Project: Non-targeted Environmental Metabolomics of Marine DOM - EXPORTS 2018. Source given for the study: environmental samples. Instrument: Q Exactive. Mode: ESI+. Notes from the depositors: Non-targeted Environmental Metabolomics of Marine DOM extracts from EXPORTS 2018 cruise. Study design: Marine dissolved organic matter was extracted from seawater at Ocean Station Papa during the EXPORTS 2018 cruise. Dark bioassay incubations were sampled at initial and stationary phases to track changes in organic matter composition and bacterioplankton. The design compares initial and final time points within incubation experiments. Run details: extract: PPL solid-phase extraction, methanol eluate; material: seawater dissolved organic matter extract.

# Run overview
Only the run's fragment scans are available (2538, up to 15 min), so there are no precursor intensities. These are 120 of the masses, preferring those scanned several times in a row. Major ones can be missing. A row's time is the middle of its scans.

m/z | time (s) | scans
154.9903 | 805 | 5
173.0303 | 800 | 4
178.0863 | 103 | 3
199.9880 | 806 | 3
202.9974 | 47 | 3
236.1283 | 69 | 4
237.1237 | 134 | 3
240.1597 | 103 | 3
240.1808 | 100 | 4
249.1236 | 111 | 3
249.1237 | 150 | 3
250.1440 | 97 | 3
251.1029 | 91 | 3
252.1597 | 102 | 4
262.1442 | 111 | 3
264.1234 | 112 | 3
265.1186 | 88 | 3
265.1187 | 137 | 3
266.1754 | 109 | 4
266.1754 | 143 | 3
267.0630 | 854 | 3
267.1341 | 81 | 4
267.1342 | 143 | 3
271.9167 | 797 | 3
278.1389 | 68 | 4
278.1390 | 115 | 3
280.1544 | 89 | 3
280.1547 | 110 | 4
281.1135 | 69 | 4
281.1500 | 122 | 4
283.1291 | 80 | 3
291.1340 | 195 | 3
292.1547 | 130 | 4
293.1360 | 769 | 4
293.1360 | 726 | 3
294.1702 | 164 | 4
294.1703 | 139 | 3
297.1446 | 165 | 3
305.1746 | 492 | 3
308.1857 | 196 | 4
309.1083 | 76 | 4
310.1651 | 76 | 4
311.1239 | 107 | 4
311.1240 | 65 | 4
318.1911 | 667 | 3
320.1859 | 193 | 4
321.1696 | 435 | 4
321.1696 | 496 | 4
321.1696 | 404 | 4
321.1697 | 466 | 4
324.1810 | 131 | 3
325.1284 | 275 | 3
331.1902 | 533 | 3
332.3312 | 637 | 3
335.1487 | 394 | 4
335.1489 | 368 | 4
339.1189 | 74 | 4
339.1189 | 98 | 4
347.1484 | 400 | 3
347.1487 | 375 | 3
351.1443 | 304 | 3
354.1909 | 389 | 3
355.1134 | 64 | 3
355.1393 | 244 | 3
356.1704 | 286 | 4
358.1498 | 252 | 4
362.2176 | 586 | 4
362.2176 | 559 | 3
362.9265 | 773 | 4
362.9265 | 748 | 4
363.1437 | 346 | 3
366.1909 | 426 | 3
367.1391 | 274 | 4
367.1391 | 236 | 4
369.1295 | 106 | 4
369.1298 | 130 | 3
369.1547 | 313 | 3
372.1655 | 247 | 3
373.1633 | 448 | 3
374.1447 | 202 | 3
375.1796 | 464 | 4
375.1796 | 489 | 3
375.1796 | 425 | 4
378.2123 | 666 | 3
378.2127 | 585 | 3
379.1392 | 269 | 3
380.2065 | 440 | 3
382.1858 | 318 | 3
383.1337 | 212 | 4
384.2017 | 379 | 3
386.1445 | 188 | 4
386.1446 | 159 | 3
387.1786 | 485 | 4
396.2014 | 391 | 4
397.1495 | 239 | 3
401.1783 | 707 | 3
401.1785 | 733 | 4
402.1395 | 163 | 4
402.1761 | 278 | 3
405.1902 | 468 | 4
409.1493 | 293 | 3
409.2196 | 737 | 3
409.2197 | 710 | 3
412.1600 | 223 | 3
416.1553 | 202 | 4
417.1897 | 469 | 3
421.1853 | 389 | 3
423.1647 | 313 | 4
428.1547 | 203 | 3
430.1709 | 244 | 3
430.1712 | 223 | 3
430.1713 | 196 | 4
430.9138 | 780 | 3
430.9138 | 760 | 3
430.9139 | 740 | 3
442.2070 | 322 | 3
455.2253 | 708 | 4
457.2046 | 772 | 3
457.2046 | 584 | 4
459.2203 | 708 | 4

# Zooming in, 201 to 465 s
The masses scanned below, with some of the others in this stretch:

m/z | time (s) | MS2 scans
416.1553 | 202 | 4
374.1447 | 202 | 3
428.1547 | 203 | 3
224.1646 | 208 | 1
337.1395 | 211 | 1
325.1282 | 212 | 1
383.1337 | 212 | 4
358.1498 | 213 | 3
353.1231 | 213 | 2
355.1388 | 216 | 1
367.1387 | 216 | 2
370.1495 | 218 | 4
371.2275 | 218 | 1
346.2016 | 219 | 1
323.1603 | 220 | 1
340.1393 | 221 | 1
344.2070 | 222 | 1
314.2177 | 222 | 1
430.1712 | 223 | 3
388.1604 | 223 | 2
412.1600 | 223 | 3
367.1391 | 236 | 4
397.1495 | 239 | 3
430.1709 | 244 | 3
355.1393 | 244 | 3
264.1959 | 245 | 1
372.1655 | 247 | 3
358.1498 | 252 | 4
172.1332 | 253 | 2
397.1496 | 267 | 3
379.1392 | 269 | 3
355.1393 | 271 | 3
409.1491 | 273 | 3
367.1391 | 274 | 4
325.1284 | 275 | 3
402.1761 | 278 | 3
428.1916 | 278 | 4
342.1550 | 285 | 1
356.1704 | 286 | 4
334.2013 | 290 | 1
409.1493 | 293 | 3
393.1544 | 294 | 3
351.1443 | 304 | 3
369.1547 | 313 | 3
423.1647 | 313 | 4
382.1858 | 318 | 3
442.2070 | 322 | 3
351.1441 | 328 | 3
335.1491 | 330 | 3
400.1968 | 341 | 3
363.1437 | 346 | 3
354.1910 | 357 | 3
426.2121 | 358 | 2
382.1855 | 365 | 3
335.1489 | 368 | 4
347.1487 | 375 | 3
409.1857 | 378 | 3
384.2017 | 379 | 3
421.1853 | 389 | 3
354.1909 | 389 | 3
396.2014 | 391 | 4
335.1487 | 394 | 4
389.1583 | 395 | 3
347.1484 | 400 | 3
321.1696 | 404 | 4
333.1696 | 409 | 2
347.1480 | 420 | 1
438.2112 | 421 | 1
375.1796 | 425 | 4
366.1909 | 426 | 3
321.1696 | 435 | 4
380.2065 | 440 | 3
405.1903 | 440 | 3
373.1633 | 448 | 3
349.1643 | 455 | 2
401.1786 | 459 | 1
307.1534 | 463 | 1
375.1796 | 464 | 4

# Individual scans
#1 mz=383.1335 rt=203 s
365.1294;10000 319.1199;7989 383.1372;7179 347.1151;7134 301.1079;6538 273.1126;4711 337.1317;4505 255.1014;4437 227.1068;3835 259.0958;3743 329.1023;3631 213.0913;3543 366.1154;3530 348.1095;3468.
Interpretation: Ion C18H23O9+, likely [M+H]+ of C18H22O9; structure open. Confidence 0.89.
Annotated peaks:
- 383.1372 precursor
- 329.1023 C18H17O6+ loss of 3 H2O
- 301.1079 C17H17O5+
- 273.1126 C16H17O4+
- 259.0958 C15H15O4+
- 255.1014 C16H15O3+
- 227.1068 C15H15O2+
- 213.0913 C14H13O2+

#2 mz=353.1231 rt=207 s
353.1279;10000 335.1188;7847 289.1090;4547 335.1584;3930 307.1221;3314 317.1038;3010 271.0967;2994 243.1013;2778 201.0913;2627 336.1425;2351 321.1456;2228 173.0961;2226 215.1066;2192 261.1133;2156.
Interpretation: No annotation.

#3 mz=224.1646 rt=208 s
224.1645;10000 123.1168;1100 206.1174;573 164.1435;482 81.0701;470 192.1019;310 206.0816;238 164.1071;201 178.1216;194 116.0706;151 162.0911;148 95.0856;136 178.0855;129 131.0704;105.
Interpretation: Best ion formula, uncertain: C13H22NO2+. Confidence 0.89.
Annotated peaks:
- 224.1645 precursor
- 164.1435 C11H18N+ loss of C2H4O2
- 164.1071 C10H14NO+ loss of C3H8O
- 162.0911 C10H12NO+
- 123.1168 C9H15+
- 116.0706 C5H10NO2+
- 95.0856 C7H11+
- 81.0701 C6H9+

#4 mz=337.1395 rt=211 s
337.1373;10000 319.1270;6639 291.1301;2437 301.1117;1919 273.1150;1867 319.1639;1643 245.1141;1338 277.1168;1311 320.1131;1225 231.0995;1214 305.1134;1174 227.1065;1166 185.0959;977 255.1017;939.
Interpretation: Losses from the precursor: NH3 to 320.1131, CH4O to 305.1134.

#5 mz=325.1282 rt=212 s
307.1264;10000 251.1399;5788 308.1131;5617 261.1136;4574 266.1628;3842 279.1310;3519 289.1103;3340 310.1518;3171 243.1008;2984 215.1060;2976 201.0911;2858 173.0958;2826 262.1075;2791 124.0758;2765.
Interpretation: Ion C16H21O7+, likely [M+H]+ of C16H20O7; structure open.

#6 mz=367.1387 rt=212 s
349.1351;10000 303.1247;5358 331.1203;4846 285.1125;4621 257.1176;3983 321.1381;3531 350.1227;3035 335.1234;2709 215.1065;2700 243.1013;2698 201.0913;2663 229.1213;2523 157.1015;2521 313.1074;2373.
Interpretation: Losses from the precursor: 3 H2O to 313.1074. By mass alone: 157.1015 C12H13+.

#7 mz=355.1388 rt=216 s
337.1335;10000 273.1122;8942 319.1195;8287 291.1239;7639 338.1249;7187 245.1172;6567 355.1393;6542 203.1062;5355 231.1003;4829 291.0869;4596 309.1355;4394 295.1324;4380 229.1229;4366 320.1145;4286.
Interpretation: Ion C17H23O8+, likely [M+H]+ of C17H22O8; structure open. Confidence 0.94.
Annotated peaks:
- 355.1393 precursor
- 291.0869 C15H15O6+
- 273.1122 C16H17O4+
- 245.1172 C15H17O3+
- 229.1229 C15H17O2+
- 203.1062 C13H15O2+

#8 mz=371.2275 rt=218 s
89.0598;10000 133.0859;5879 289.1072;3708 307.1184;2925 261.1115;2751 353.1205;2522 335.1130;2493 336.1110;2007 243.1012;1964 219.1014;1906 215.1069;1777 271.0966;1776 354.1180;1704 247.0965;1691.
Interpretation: Likely Octaethylene glycol, OCCOCCOCCOCCOCCOCCOCCOCCO or a close isomer (C16H34O9, [M+H]+). Much of the strong signal is not assigned to this ion.

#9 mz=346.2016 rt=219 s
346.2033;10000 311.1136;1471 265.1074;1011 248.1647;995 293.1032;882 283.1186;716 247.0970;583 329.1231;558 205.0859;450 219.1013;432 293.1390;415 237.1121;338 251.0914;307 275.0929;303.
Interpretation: Best ion formula, uncertain: C20H28NO4+. Another ion of the same compound would help confirm this.

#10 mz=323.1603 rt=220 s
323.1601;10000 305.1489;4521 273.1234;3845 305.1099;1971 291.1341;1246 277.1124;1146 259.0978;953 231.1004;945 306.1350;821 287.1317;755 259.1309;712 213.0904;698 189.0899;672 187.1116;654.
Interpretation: Best ion formula, uncertain: C16H23N2O5+. Confidence 0.81.
Annotated peaks:
- 323.1601 precursor
- 305.1489 C16H21N2O4+ loss of H2O
- 291.1341 C15H19N2O4+ loss of CH4O
- 273.1234 C15H17N2O3+
- 213.0904 C14H13O2+
- 187.1116 C13H15O+

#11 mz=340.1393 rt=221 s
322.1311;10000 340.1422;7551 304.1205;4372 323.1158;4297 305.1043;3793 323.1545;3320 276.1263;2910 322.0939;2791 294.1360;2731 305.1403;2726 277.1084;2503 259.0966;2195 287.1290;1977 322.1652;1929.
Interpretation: Best ion formula, uncertain: C16H22NO7+. Another ion of the same compound would help confirm this.

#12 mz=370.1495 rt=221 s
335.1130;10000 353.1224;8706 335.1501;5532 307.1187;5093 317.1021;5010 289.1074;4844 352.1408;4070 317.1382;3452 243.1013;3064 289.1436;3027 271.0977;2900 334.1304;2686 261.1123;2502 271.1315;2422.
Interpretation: Ion C17H24NO8+, likely [M+NH4]+ of C17H20O8; structure open. Confidence 0.86.
Annotated peaks:
- 353.1224 C17H21O8+ loss of NH3
- 335.1130 C17H19O7+ loss of H2O + NH3
- 317.1021 C17H17O6+ loss of 2 H2O + NH3
- 307.1187 C16H19O6+ loss of CH5NO2
- 289.1074 C16H17O5+
- 261.1123 C15H17O4+
- 243.1013 C15H15O3+

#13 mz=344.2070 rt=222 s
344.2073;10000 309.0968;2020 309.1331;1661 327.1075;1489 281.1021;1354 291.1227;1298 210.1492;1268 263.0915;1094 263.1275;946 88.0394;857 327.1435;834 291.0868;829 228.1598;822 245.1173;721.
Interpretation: Likely calcium adduct ion: CaC12H33N4O3Na+. Confidence 0.71.

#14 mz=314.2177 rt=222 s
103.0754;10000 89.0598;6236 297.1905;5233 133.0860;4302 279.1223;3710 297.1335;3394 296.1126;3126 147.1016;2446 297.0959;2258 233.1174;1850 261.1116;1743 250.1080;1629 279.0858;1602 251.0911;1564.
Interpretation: Ion C13H32NO7+, likely [M+NH4]+ of C13H28O7; structure open.

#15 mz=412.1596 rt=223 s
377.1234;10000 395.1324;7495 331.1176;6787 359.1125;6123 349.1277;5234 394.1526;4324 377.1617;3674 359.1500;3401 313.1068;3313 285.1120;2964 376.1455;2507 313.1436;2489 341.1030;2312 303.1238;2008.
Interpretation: Ion C19H26NO9+, likely [M+NH4]+ of C19H22O9; structure open. Confidence 0.88.
Annotated peaks:
- 395.1324 C19H23O9+ loss of NH3
- 377.1234 C19H21O8+ loss of H2O + NH3
- 359.1125 C19H19O7+ loss of 2 H2O + NH3
- 349.1277 C18H21O7+ loss of CH5NO2
- 341.1030 C19H17O6+
- 331.1176 C18H19O6+
- 313.1068 C18H17O5+
- 303.1238 C17H19O5+
- 285.1120 C17H17O4+

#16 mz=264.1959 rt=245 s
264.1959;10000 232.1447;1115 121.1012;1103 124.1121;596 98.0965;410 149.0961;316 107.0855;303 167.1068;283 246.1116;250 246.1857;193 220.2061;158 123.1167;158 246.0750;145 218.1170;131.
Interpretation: Composition C16H26NO2+; not identified further. Confidence 1.00.
Annotated peaks:
- 264.1959 precursor
- 246.1857 C16H24NO+ loss of H2O
- 220.2061 C15H26N+ loss of CO2
- 167.1068 C10H15O2+ loss of C6H11N
- 149.0961 C10H13O+
- 124.1121 C8H14N+
- 123.1167 C9H15+
- 121.1012 C9H13+
- 107.0855 C8H11+
- 98.0965 C6H12N+

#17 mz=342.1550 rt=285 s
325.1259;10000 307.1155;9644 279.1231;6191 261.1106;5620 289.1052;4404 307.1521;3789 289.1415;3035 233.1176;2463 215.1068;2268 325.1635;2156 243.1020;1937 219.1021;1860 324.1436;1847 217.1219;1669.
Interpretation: Ion C16H24NO7+, likely [M+NH4]+ of C16H20O7; structure open.

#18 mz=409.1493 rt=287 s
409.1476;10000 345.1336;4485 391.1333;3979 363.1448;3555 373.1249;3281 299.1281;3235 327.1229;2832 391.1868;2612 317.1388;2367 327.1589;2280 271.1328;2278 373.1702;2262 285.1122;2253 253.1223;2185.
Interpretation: Ion C20H25O9+, likely [M+H]+ of C20H24O9; structure open. Confidence 0.96.
Annotated peaks:
- 409.1476 precursor
- 363.1448 C19H23O7+ loss of CH2O2
- 345.1336 C19H21O6+ loss of CH2O2 + H2O
- 327.1229 C19H19O5+
- 317.1388 C18H21O5+ loss of C2H4O4
- 299.1281 C18H19O4+
- 285.1122 C17H17O4+
- 271.1328 C17H19O3+
- 253.1223 C17H17O2+

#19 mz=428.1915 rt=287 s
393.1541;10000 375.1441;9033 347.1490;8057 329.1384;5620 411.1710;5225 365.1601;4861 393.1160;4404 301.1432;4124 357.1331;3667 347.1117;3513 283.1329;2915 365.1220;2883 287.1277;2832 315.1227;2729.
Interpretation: Ion C20H30NO9+, likely [M+NH4]+ of C20H26O9; structure open. Confidence 0.98.
Annotated peaks:
- 393.1541 C20H25O8+ loss of H2O + NH3
- 375.1441 C20H23O7+ loss of 2 H2O + NH3
- 365.1601 C19H25O7+ loss of CH5NO2
- 365.1220 C18H21O8+
- 357.1331 C20H21O6+
- 347.1490 C19H23O6+
- 347.1117 C18H19O7+
- 329.1384 C19H21O5+
- 315.1227 C18H19O5+
- 301.1432 C18H21O4+
- 287.1277 C17H19O4+
- 283.1329 C18H19O3+

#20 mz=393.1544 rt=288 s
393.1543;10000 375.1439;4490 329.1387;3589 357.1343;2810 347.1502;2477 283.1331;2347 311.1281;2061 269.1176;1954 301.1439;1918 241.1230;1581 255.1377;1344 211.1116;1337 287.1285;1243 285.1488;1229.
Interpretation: Composition C20H25O8+; not identified further. Confidence 1.00.
Annotated peaks:
- 393.1543 precursor
- 375.1439 C20H23O7+ loss of H2O
- 357.1343 C20H21O6+ loss of 2 H2O
- 329.1387 C19H21O5+ loss of CH2O2 + H2O
- 311.1281 C19H19O4+
- 301.1439 C18H21O4+ loss of C2H4O4
- 287.1285 C17H19O4+
- 285.1488 C18H21O3+
- 283.1331 C18H19O3+
- 269.1176 C17H17O3+
- 255.1377 C17H19O2+
- 241.1230 C16H17O2+
- 211.1116 C15H15O+

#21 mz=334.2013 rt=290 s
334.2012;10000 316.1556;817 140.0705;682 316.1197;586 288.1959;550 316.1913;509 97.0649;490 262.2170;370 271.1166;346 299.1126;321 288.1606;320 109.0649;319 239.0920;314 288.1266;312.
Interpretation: Composition C19H28NO4+; not identified further. Confidence 0.92.
Annotated peaks:
- 334.2012 precursor
- 316.1913 C19H26NO3+ loss of H2O
- 288.1959 C18H26NO2+ loss of CH2O2
- 262.2170 C17H28NO+ loss of C2O3
- 140.0705 C7H10NO2+
- 109.0649 C7H9O+
- 97.0649 C6H9O+

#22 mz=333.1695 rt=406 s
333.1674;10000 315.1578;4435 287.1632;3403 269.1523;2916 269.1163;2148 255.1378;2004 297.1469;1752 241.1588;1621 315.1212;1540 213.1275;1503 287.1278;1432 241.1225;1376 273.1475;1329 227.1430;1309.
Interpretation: Losses from the precursor: H2O to 315.1578, CH2O2 to 287.1632, C2H6O to 287.1278, C2H4O2 to 273.1475.

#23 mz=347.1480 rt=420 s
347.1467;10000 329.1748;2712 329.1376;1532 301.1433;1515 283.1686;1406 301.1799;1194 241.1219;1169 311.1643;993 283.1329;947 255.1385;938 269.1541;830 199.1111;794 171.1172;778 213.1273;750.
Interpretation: Losses from the precursor: H2O to 329.1376, CH2O2 to 301.1433, CH2O2 + H2O to 283.1329. By mass alone: 171.1172 C13H15+.

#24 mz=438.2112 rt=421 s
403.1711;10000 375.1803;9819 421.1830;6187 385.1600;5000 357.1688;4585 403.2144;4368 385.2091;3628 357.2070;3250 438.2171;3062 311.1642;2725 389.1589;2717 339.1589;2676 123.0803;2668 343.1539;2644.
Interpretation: Composition C22H32NO8+; not identified further. Confidence 0.97.
Annotated peaks:
- 438.2171 precursor
- 389.1589 C21H25O7+
- 385.2091 C19H31NO7+•
- 375.1803 C21H27O6+ loss of CH5NO2
- 357.1688 C21H25O5+
- 343.1539 C20H23O5+
- 339.1589 C21H23O4+
- 311.1642 C20H23O3+

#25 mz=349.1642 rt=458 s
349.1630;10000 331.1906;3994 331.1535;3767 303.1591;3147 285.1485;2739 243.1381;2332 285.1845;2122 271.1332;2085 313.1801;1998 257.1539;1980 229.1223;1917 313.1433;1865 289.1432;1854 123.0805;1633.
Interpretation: Ion C19H25O6+, likely [M+H]+ of C19H24O6; structure open. Confidence 0.88.
Annotated peaks:
- 349.1630 precursor
- 331.1535 C19H23O5+ loss of H2O
- 313.1433 C19H21O4+ loss of 2 H2O
- 303.1591 C18H23O4+ loss of CH2O2
- 289.1432 C17H21O4+ loss of C2H4O2
- 285.1485 C18H21O3+ loss of CH2O2 + H2O
- 271.1332 C17H19O3+ loss of C2H6O3
- 257.1539 C17H21O2+ loss of C2H4O4
- 243.1381 C16H19O2+
- 229.1223 C15H17O2+

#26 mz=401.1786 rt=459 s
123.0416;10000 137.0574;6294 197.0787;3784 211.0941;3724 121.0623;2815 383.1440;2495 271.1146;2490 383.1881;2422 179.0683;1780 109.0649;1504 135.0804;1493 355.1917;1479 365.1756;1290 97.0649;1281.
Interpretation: Ion C17H30NaO9+, likely [M+Na]+ of C17H30O9; structure open. This scan alone may not settle the call. Confidence 0.77.
Annotated peaks:
- 271.1146 C11H20NaO6+
- 211.0941 C9H16NaO4+
- 197.0787 C8H14NaO4+
- 179.0683 C8H12NaO3+
- 137.0574 C6H10NaO2+
- 135.0804 C9H11O+
- 123.0416 C5H8NaO2+
- 121.0623 C6H10NaO+
- 109.0649 C7H9O+
- 97.0649 C6H9O+

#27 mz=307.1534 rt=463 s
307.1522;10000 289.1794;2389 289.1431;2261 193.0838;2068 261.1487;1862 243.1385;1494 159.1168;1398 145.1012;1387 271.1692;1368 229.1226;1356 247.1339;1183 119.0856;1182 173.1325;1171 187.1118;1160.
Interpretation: Best ion formula, uncertain: C17H23O5+. This scan alone may not settle the call. Confidence 0.68.
Annotated peaks:
- 307.1522 precursor
- 289.1431 C17H21O4+ loss of H2O
- 261.1487 C16H21O3+ loss of CH2O2
- 247.1339 C15H19O3+ loss of C2H4O2
- 243.1385 C16H19O2+ loss of CH2O2 + H2O
- 229.1226 C15H17O2+ loss of C2H6O3
- 187.1118 C13H15O+
- 173.1325 C13H17+
- 159.1168 C12H15+
- 145.1012 C11H13+
- 119.0856 C9H11+

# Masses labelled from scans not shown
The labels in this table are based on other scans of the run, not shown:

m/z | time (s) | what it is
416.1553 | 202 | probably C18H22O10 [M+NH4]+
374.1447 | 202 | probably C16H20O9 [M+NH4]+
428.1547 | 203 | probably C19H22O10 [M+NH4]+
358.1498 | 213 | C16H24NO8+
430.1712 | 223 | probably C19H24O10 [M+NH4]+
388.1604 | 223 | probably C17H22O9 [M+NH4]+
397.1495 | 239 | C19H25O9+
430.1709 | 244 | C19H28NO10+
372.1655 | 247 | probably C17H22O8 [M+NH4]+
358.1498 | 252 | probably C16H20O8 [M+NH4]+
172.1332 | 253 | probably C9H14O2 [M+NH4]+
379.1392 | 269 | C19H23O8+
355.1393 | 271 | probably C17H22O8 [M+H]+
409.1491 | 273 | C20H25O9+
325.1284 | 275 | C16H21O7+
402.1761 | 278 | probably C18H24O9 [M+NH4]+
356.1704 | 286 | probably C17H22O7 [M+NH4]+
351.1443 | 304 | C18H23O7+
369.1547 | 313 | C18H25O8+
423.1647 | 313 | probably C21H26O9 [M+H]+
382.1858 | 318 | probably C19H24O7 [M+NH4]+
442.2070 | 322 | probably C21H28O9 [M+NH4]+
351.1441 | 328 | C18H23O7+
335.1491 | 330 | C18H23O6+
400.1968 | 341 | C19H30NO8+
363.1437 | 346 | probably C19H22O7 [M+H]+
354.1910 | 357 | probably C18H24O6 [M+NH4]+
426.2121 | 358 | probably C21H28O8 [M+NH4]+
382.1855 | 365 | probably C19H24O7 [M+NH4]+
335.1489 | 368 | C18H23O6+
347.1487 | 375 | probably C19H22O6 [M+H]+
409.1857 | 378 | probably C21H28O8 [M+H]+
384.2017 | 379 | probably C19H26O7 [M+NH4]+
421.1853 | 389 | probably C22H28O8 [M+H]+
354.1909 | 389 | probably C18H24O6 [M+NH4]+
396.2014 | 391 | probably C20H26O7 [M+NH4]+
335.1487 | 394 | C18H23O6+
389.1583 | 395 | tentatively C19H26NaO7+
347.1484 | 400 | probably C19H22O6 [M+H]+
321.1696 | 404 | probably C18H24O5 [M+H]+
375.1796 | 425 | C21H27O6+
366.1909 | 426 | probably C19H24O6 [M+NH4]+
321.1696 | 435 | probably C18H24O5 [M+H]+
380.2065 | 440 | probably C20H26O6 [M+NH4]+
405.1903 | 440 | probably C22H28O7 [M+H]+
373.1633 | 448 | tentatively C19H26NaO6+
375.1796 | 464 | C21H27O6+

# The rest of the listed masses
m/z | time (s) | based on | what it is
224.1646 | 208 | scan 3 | tentatively C13H22NO2+
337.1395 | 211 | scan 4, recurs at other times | unlabelled (perhaps background, or a peak's tail)
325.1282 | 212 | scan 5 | probably C16H20O7 [M+H]+
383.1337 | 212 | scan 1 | probably C18H22O9 [M+H]+
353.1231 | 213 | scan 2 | unlabelled
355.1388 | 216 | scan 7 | probably C17H22O8 [M+H]+
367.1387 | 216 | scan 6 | unlabelled
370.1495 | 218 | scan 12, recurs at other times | probably C17H20O8 [M+NH4]+ (perhaps background, or a peak's tail)
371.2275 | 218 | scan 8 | likely Octaethylene glycol or an isomer, C16H34O9 [M+H]+ (the spectrum may be mixed), usually a lab contaminant
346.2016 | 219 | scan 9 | tentatively C20H28NO4+
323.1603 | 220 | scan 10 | tentatively C16H23N2O5+
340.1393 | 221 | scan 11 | tentatively C16H22NO7+
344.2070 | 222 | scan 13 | probably a calcium adduct ion
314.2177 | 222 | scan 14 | probably C13H28O7 [M+NH4]+
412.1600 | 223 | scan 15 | probably C19H22O9 [M+NH4]+
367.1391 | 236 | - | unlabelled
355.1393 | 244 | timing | probably [M+H]+ of the molecule that gives 372.1655 (C17H22O8)
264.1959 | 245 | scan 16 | C16H26NO2+
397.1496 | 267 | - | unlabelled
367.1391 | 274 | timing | probably [M+H-H2O]+ of the molecule that gives 402.1761 (C18H24O9)
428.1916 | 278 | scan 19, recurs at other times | probably C20H26O9 [M+NH4]+ (perhaps background, or a peak's tail)
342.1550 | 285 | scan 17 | probably C16H20O7 [M+NH4]+
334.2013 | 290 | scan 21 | C19H28NO4+
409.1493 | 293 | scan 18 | probably C20H24O9 [M+H]+
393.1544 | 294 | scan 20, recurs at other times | C20H25O8+ (perhaps background, or a peak's tail)
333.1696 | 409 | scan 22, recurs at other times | unlabelled (perhaps background, or a peak's tail)
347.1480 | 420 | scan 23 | unlabelled
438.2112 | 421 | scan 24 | C22H32NO8+
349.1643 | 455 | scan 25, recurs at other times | probably C19H24O6 [M+H]+ (perhaps background, or a peak's tail)
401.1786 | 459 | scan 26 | probably C17H30O9 [M+Na]+
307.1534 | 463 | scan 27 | tentatively C17H23O5+

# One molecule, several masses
- At 247 s, 2 masses probably come from one molecule, C17H22O8: 372.1655 [M+NH4]+ and 355.1393 [M+H]+.
- At 278 s, 2 masses probably come from one molecule, C18H24O9: 402.1761 [M+NH4]+ and 367.1391 [M+H-H2O]+.